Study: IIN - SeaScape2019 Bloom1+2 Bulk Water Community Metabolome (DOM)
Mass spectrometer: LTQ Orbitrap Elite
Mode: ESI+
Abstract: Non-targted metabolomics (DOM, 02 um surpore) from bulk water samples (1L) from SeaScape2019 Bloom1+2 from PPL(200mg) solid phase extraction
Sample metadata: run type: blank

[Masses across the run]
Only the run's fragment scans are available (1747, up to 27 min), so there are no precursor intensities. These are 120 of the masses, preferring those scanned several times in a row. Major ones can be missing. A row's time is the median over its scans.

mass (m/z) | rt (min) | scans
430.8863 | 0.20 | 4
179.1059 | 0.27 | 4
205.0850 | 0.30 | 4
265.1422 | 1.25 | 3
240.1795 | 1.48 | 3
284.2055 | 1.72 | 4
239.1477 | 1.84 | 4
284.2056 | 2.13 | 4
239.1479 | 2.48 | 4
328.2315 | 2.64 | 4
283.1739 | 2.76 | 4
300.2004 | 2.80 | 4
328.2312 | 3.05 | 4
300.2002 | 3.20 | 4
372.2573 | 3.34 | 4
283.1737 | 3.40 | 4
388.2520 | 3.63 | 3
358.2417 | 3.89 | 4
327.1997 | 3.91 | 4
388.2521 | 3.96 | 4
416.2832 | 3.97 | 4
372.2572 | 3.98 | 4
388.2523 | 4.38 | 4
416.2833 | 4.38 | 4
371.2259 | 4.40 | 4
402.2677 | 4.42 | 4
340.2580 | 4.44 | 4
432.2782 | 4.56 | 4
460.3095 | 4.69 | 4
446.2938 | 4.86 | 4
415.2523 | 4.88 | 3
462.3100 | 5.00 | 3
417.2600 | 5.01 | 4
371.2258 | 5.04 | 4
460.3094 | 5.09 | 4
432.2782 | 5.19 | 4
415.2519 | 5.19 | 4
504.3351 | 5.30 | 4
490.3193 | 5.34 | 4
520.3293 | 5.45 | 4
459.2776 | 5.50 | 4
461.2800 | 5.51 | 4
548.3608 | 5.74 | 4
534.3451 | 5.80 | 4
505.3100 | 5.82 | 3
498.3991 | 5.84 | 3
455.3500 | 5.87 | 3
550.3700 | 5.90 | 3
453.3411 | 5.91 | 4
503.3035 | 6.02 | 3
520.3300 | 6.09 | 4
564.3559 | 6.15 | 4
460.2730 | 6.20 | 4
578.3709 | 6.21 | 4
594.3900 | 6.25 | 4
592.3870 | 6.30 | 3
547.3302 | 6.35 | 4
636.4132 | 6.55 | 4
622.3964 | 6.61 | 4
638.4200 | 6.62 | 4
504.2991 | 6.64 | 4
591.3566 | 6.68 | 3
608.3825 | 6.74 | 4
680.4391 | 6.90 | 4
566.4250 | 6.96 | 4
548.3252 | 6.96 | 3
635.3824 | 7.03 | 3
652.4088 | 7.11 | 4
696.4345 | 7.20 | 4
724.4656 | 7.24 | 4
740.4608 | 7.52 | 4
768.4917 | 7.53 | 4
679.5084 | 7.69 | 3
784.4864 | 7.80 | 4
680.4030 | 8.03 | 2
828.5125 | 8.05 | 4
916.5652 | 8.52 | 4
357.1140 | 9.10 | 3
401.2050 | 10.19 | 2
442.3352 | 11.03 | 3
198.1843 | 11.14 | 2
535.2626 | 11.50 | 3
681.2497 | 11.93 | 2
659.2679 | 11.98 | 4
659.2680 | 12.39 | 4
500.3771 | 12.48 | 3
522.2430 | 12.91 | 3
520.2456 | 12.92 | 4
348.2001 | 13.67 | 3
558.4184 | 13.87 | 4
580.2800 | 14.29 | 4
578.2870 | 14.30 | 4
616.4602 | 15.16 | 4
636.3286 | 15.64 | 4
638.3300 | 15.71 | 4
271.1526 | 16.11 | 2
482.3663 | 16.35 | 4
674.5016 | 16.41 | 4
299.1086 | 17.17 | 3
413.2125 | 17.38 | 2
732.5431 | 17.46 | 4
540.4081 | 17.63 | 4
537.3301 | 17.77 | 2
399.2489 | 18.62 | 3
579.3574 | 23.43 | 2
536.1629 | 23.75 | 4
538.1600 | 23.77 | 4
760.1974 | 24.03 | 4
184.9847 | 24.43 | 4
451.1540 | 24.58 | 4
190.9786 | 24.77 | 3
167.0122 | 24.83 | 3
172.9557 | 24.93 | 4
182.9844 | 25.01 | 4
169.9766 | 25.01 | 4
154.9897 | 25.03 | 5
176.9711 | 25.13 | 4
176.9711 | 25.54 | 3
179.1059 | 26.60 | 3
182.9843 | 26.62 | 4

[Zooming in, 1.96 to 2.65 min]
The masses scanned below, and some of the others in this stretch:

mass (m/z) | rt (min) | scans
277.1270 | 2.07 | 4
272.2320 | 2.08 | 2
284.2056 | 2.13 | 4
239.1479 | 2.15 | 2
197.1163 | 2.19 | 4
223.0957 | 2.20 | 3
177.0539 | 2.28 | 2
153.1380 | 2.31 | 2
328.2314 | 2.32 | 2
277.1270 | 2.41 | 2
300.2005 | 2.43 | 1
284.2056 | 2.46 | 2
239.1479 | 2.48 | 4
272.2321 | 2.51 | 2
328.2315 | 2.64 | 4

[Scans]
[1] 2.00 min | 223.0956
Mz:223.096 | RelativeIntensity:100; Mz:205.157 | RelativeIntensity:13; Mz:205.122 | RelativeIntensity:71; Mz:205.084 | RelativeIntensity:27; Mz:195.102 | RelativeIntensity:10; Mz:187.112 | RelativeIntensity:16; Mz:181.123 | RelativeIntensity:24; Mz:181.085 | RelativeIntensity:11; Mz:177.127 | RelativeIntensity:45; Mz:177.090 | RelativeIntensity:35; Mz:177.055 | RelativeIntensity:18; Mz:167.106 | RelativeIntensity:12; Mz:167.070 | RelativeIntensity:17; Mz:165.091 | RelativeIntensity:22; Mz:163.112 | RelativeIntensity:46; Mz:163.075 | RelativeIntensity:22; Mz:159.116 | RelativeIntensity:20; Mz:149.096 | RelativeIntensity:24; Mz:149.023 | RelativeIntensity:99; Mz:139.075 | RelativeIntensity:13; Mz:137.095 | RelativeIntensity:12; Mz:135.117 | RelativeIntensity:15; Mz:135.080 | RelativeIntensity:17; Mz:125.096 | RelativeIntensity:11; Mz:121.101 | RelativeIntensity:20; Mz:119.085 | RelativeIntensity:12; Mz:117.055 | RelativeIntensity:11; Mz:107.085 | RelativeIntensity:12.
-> Assigned product ions: 177.090 C11H13O2+, 165.091 C10H13O2+, 163.075 C10H11O2+, 149.096 C10H13O+, 149.023 C8H5O3+, 121.101 C9H13+. Ion C12H15O4+, likely [M+H]+ of C12H14O4; structure open.
Structure candidates for C12H14O4 [M+H]+, most likely first: Diethyl phthalate, CCOC(=O)c1ccccc1C(=O)OCC (0.11); Monobutyl phthalate, CCCCOC(=O)c1ccccc1C(=O)O (0.06); something else (0.83)

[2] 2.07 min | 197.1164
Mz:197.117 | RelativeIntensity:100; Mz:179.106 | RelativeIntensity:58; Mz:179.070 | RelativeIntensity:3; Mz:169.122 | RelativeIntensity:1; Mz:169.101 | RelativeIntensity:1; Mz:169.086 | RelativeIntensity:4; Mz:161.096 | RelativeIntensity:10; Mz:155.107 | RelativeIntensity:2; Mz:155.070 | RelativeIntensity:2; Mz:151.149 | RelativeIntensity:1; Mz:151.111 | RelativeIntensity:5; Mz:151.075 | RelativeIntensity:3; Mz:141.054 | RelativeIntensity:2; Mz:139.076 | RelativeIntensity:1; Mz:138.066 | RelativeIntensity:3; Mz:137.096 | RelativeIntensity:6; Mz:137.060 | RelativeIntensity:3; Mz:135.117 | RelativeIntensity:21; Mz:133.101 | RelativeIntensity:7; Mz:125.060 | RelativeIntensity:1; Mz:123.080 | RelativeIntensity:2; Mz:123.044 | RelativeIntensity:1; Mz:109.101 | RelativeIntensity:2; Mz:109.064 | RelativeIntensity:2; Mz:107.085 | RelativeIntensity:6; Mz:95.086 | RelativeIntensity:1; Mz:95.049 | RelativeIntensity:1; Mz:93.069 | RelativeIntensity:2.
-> Neutral losses: H2O (water) to 179.106, H4O2 (two waters) to 161.096. [M+H]+ of C11H16O3. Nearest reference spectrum Loliolide, CC1(C)CC(O)CC2(C)OC(=O)C=C12; the fit is partial, so an isomer is as likely.

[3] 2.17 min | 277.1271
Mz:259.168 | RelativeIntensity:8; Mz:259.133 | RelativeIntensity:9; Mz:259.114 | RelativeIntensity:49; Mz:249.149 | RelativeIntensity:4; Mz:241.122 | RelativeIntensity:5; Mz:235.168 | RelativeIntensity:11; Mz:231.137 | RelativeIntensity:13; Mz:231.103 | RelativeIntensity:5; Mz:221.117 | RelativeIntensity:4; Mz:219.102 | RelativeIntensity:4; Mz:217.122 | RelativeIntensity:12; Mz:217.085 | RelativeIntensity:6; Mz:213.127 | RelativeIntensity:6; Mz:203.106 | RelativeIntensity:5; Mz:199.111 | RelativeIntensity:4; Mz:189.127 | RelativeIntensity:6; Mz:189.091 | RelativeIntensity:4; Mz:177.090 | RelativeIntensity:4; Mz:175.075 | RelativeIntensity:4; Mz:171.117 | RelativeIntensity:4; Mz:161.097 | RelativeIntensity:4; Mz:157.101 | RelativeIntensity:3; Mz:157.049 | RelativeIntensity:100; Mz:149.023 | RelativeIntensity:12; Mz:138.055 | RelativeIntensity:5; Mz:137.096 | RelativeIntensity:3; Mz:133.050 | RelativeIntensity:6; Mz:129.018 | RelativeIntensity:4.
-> Peaks explained: 157.049 C7H9O4+, 149.023 C8H5O3+, 133.050 C5H9O4+, 129.018 C5H5O4+. Tentatively Triethyl citrate, CCOC(=O)CC(O)(CC(=O)OCC)C(=O)OCC or a related isomer (C12H20O7, [M+H]+).
Structure candidates for C12H20O7 [M+H]+, most likely first: Triethyl citrate, CCOC(=O)CC(O)(CC(=O)OCC)C(=O)OCC (0.26); something else (0.74)

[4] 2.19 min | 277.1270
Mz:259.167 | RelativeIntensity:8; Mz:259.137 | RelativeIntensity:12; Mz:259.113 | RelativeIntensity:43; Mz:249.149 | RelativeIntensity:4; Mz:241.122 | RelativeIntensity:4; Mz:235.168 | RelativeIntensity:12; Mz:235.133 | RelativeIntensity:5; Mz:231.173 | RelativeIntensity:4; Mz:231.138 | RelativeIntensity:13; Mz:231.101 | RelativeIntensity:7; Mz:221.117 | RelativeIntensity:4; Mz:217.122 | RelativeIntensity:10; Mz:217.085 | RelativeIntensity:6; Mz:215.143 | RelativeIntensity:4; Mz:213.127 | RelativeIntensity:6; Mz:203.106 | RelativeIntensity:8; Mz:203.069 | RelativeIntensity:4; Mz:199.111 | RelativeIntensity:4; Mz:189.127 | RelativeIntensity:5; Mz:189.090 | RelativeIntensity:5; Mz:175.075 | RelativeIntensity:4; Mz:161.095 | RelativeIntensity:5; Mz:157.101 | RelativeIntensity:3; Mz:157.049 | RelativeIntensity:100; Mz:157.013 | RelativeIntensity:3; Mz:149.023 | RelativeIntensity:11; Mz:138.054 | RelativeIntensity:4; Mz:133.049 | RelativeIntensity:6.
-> Assigned ions: 157.049 C7H9O4+, 149.023 C8H5O3+. Tentatively Triethyl citrate, CCOC(=O)CC(O)(CC(=O)OCC)C(=O)OCC or a related isomer (C12H20O7, [M+H]+).
Structure candidates for C12H20O7 [M+H]+, most likely first: Triethyl citrate, CCOC(=O)CC(O)(CC(=O)OCC)C(=O)OCC (0.26); something else (0.74)

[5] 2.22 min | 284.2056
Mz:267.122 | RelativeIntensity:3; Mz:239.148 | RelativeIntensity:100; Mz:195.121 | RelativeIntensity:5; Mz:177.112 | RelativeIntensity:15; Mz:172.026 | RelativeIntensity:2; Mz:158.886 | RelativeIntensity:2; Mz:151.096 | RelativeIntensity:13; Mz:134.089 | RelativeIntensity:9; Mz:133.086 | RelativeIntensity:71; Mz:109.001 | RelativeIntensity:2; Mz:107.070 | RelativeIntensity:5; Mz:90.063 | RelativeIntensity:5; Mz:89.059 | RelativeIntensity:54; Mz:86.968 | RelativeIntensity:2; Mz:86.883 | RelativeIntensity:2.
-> Assigned product ions: 239.148 C10H23O6+, 151.096 C6H15O4+, 133.086 C6H13O3+, 89.059 C4H9O2+. [M+NH4]+ of C12H26O6; best candidate, uncertain: 3,6,9,12,15-Pentaoxaheptadecan-1-ol, CCOCCOCCOCCOCCOCCO. Likely class: Organooxygen compounds.
Structure candidates for C12H26O6 [M+NH4]+, most likely first: 3,6,9,12,15-Pentaoxaheptadecan-1-ol, CCOCCOCCOCCOCCOCCO (0.55); something else (0.45)

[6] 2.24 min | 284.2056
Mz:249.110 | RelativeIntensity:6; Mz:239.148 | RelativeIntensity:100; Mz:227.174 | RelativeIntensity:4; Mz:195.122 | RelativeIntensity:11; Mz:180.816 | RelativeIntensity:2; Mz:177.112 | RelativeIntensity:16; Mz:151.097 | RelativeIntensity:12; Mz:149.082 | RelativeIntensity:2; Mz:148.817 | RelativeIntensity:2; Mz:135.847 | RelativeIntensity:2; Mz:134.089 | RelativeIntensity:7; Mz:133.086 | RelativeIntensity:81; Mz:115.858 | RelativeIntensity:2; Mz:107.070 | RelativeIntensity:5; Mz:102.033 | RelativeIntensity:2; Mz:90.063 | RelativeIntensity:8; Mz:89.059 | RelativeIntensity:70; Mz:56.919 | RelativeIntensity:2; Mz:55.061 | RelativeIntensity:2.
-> Fragments: 239.148 C10H23O6+, 195.122 C8H19O5+, 151.097 C6H15O4+, 133.086 C6H13O3+, 107.070 C4H11O3+, 89.059 C4H9O2+. [M+NH4]+ of C12H26O6; best candidate, uncertain: 3,6,9,12,15-Pentaoxaheptadecan-1-ol, CCOCCOCCOCCOCCOCCO.
Structure candidates for C12H26O6 [M+NH4]+, most likely first: 3,6,9,12,15-Pentaoxaheptadecan-1-ol, CCOCCOCCOCCOCCOCCO (0.54); something else (0.46)

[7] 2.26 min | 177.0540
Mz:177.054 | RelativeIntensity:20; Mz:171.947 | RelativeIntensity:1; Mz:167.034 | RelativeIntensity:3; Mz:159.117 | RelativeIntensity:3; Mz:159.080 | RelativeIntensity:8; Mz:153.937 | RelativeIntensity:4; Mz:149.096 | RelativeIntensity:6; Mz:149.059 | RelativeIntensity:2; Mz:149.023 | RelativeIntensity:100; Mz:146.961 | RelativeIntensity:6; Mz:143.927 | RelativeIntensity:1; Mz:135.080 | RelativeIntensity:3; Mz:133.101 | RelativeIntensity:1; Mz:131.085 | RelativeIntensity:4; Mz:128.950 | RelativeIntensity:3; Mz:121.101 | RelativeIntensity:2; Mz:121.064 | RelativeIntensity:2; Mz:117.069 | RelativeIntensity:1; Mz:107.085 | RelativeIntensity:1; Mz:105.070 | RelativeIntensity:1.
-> Ion formula probably C10H9O3+.
Structure candidates for C10H10O4 [M+H-H2O]+, most likely first: Monoethyl phthalate, CCOC(=O)c1ccccc1C(=O)O (0.12); something else (0.88)

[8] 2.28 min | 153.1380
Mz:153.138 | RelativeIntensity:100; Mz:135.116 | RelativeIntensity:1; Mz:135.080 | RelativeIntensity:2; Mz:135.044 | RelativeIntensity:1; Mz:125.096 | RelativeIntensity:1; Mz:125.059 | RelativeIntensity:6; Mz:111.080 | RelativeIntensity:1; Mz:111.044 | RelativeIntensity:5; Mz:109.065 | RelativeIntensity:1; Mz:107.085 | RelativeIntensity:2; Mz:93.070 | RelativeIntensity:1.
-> Ion formula probably C9H17N2+. The call may need more than this one scan.

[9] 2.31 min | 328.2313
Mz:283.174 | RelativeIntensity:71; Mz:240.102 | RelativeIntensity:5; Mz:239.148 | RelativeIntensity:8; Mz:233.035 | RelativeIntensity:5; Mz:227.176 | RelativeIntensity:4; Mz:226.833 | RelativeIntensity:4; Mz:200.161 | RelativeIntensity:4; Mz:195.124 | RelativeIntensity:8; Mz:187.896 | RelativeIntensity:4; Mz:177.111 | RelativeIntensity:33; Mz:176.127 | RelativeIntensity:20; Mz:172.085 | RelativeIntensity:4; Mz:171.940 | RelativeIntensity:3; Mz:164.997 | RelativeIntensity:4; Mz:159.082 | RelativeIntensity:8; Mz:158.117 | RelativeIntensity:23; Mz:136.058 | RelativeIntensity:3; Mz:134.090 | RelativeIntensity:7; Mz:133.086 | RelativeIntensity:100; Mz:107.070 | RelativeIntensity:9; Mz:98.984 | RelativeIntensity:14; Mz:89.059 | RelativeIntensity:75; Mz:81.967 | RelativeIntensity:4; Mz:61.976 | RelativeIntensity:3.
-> Assigned product ions: 283.174 C12H27O7+, 177.111 C8H17O4+, 133.086 C6H13O3+, 89.059 C4H9O2+. Ion formula probably C14H34NO7+. Likely class: Organooxygen compounds.

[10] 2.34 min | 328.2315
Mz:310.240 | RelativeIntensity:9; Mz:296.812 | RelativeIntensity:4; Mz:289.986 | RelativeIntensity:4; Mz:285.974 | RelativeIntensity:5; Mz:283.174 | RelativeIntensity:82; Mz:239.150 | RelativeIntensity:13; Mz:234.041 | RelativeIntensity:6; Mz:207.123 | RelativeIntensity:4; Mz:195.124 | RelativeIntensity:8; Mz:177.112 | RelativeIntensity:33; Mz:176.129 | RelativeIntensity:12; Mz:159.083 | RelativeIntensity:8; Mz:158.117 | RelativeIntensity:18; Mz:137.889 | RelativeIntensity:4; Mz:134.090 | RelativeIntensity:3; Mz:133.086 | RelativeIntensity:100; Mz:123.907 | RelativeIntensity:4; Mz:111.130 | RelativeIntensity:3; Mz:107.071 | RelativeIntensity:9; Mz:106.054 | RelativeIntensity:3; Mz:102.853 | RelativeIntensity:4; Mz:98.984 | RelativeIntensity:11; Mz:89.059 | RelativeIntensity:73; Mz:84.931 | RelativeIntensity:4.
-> Fragments: 283.174 C12H27O7+, 133.086 C6H13O3+, 89.059 C4H9O2+. [M+NH4]+ of C14H30O7; best candidate, uncertain: CCOCCOCCOCCOCCOCCOCCO.
Structure candidates for C14H30O7 [M+NH4]+, most likely first: CCOCCOCCOCCOCCOCCOCCO (0.60); something else (0.40)

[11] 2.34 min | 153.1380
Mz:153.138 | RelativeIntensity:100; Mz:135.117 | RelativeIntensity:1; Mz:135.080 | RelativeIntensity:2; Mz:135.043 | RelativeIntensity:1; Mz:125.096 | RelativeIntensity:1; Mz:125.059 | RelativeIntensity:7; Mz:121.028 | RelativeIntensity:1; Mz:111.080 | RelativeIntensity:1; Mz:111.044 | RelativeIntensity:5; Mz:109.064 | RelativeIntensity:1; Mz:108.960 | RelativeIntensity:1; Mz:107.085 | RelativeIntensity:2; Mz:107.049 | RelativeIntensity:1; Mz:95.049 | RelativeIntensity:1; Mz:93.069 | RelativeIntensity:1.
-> Ion formula probably C9H17N2+. The call may need more than this one scan.

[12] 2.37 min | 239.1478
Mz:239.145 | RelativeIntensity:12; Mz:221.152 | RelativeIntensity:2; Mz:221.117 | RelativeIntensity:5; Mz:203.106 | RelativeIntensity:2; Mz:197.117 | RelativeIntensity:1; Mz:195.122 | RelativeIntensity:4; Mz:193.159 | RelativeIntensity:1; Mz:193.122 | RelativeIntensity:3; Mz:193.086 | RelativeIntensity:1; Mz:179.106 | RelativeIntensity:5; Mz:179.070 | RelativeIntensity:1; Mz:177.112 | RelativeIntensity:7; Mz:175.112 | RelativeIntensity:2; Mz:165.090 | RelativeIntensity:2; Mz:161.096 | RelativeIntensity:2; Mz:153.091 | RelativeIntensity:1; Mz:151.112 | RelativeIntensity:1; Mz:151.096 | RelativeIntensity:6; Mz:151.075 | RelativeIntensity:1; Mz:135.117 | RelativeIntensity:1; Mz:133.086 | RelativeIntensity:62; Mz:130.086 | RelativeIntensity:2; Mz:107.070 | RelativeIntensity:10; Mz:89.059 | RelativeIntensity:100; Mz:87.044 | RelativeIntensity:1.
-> Assigned product ions: 133.086 C6H13O3+, 89.059 C4H9O2+. [M+H]+ of C10H22O6, probably pentaethylene glycol, OCCOCCOCCOCCOCCO.
Structure candidates for C10H22O6 [M+H]+, most likely first: pentaethylene glycol, OCCOCCOCCOCCOCCO (0.75); something else (0.25)

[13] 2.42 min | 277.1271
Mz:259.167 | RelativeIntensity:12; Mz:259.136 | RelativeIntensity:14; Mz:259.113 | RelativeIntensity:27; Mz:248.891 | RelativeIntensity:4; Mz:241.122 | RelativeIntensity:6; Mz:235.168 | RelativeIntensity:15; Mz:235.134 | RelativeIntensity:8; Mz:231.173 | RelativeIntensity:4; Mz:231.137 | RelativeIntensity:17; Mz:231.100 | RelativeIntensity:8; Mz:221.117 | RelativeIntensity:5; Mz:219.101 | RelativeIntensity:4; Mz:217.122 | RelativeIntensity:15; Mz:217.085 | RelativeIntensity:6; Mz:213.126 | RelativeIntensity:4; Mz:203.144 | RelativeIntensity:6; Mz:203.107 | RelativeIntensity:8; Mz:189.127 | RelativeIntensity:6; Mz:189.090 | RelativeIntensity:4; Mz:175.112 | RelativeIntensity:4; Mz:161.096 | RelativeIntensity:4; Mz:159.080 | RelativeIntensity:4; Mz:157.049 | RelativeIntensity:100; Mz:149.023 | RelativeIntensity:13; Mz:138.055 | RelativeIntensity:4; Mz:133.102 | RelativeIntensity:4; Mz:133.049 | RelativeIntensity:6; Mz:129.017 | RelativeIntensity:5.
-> Fragment formulas: 161.096 C11H13O+, 157.049 C7H9O4+, 149.023 C8H5O3+, 133.102 C10H13+, 133.049 C5H9O4+, 129.017 C5H5O4+. Tentatively Triethyl citrate, CCOC(=O)CC(O)(CC(=O)OCC)C(=O)OCC or a related isomer (C12H20O7, [M+H]+).
Structure candidates for C12H20O7 [M+H]+, most likely first: Triethyl citrate, CCOC(=O)CC(O)(CC(=O)OCC)C(=O)OCC (0.26); something else (0.74)

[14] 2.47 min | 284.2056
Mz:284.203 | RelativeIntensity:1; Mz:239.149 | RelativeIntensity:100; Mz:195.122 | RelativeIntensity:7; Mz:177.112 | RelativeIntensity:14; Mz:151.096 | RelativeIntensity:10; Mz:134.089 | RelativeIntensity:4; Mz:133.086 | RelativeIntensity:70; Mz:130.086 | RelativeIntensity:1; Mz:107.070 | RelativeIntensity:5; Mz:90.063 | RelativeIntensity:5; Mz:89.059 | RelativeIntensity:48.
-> Fragment formulas: 239.149 C10H23O6+, 133.086 C6H13O3+. [M+NH4]+ of C12H26O6; best candidate, uncertain: 3,6,9,12,15-Pentaoxaheptadecan-1-ol, CCOCCOCCOCCOCCOCCO.
Structure candidates for C12H26O6 [M+NH4]+, most likely first: 3,6,9,12,15-Pentaoxaheptadecan-1-ol, CCOCCOCCOCCOCCOCCO (0.55); something else (0.45)

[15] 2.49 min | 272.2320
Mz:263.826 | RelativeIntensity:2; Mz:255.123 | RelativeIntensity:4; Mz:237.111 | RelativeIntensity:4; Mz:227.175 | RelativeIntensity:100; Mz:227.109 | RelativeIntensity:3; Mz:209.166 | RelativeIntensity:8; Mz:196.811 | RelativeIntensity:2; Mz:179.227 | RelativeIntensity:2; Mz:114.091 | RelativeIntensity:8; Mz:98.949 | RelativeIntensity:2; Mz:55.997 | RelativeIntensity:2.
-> Tentative formulas, best first: C14H30N3O2+ 0.20. Neutral losses: C2H7N to 227.175. Small ions: 114.091 C6H12NO+.

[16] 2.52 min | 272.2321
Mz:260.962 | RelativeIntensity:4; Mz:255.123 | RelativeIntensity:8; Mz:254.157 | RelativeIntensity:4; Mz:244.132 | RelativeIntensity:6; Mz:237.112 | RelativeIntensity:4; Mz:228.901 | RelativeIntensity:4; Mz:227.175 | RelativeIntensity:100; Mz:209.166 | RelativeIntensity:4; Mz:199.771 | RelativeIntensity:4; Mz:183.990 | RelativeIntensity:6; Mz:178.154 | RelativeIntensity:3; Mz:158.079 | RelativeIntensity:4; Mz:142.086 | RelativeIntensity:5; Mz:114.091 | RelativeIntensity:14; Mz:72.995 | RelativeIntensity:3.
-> Tentative formulas, best first: C14H30N3O2+ 0.19. Neutral losses: C2H7N to 227.175. Small ions: 114.091 C6H12NO+.

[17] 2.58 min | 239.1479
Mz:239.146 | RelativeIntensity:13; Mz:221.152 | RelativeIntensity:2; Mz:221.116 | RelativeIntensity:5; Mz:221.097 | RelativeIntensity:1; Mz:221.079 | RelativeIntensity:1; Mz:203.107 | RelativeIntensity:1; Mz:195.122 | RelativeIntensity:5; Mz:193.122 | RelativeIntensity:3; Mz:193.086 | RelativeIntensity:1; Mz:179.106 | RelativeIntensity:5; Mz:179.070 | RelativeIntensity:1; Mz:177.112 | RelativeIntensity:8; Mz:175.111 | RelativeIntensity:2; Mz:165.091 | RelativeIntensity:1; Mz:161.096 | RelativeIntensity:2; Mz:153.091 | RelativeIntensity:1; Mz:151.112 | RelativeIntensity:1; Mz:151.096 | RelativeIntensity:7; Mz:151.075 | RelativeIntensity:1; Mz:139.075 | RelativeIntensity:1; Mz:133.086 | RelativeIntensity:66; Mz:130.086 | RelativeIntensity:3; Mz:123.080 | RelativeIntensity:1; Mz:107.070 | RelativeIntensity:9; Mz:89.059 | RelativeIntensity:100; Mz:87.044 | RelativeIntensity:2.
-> [M+H]+ of C10H22O6, probably pentaethylene glycol, OCCOCCOCCOCCOCCO.
Structure candidates for C10H22O6 [M+H]+, most likely first: pentaethylene glycol, OCCOCCOCCOCCOCCO (0.75); something else (0.25)

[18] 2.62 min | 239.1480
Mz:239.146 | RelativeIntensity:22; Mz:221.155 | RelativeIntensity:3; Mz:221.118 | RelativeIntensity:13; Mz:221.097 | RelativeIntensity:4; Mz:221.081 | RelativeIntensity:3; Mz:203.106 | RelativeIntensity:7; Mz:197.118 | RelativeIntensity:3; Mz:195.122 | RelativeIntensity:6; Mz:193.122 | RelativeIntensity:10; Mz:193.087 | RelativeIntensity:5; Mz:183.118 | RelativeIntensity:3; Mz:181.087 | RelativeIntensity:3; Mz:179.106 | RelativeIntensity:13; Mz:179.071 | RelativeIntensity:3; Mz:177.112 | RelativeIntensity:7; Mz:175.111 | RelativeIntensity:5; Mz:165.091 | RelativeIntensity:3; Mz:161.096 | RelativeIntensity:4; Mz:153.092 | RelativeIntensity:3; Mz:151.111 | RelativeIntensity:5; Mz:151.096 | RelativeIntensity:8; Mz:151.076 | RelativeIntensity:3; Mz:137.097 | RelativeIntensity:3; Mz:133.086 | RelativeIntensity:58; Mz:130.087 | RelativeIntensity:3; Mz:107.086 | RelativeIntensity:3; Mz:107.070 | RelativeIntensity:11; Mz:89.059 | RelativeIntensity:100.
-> Fragment formulas: 195.122 C8H19O5+, 177.112 C8H17O4+, 151.096 C6H15O4+, 133.086 C6H13O3+, 107.070 C4H11O3+, 89.059 C4H9O2+. [M+H]+ of C10H22O6, probably pentaethylene glycol, OCCOCCOCCOCCOCCO.
Structure candidates for C10H22O6 [M+H]+, most likely first: pentaethylene glycol, OCCOCCOCCOCCOCCO (0.72); something else (0.28)

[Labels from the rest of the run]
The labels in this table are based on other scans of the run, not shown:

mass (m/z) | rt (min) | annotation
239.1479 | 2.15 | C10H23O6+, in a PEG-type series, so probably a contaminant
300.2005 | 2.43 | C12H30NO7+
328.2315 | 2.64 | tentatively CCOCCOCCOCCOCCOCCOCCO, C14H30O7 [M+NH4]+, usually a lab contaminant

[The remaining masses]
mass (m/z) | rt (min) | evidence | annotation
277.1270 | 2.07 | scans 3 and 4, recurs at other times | tentatively Triethyl citrate or an isomer, C12H20O7 [M+H]+, usually a lab contaminant (perhaps background, or a peak's tail)
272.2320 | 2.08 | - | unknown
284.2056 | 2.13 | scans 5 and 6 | tentatively 3,6,9,12,15-Pentaoxaheptadecan-1-ol, C12H26O6 [M+NH4]+, usually a lab contaminant
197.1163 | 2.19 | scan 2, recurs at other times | tentatively Loliolide or an isomer, C11H16O3 [M+H]+ (perhaps background, or a peak's tail)
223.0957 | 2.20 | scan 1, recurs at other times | probably C12H14O4 [M+H]+ (perhaps background, or a peak's tail)
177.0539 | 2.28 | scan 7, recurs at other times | tentatively C10H9O3+ (perhaps background, or a peak's tail)
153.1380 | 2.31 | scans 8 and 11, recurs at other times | tentatively C9H17N2+ (perhaps background, or a peak's tail)
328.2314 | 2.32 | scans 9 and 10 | tentatively CCOCCOCCOCCOCCOCCOCCO, C14H30O7 [M+NH4]+, usually a lab contaminant
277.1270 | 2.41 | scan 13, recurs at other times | tentatively Triethyl citrate or an isomer, C12H20O7 [M+H]+, usually a lab contaminant (perhaps background, or a peak's tail)
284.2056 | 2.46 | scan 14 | tentatively 3,6,9,12,15-Pentaoxaheptadecan-1-ol, C12H26O6 [M+NH4]+, usually a lab contaminant
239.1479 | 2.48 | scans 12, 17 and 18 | likely pentaethylene glycol, C10H22O6 [M+H]+, usually a lab contaminant
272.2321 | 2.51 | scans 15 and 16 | unknown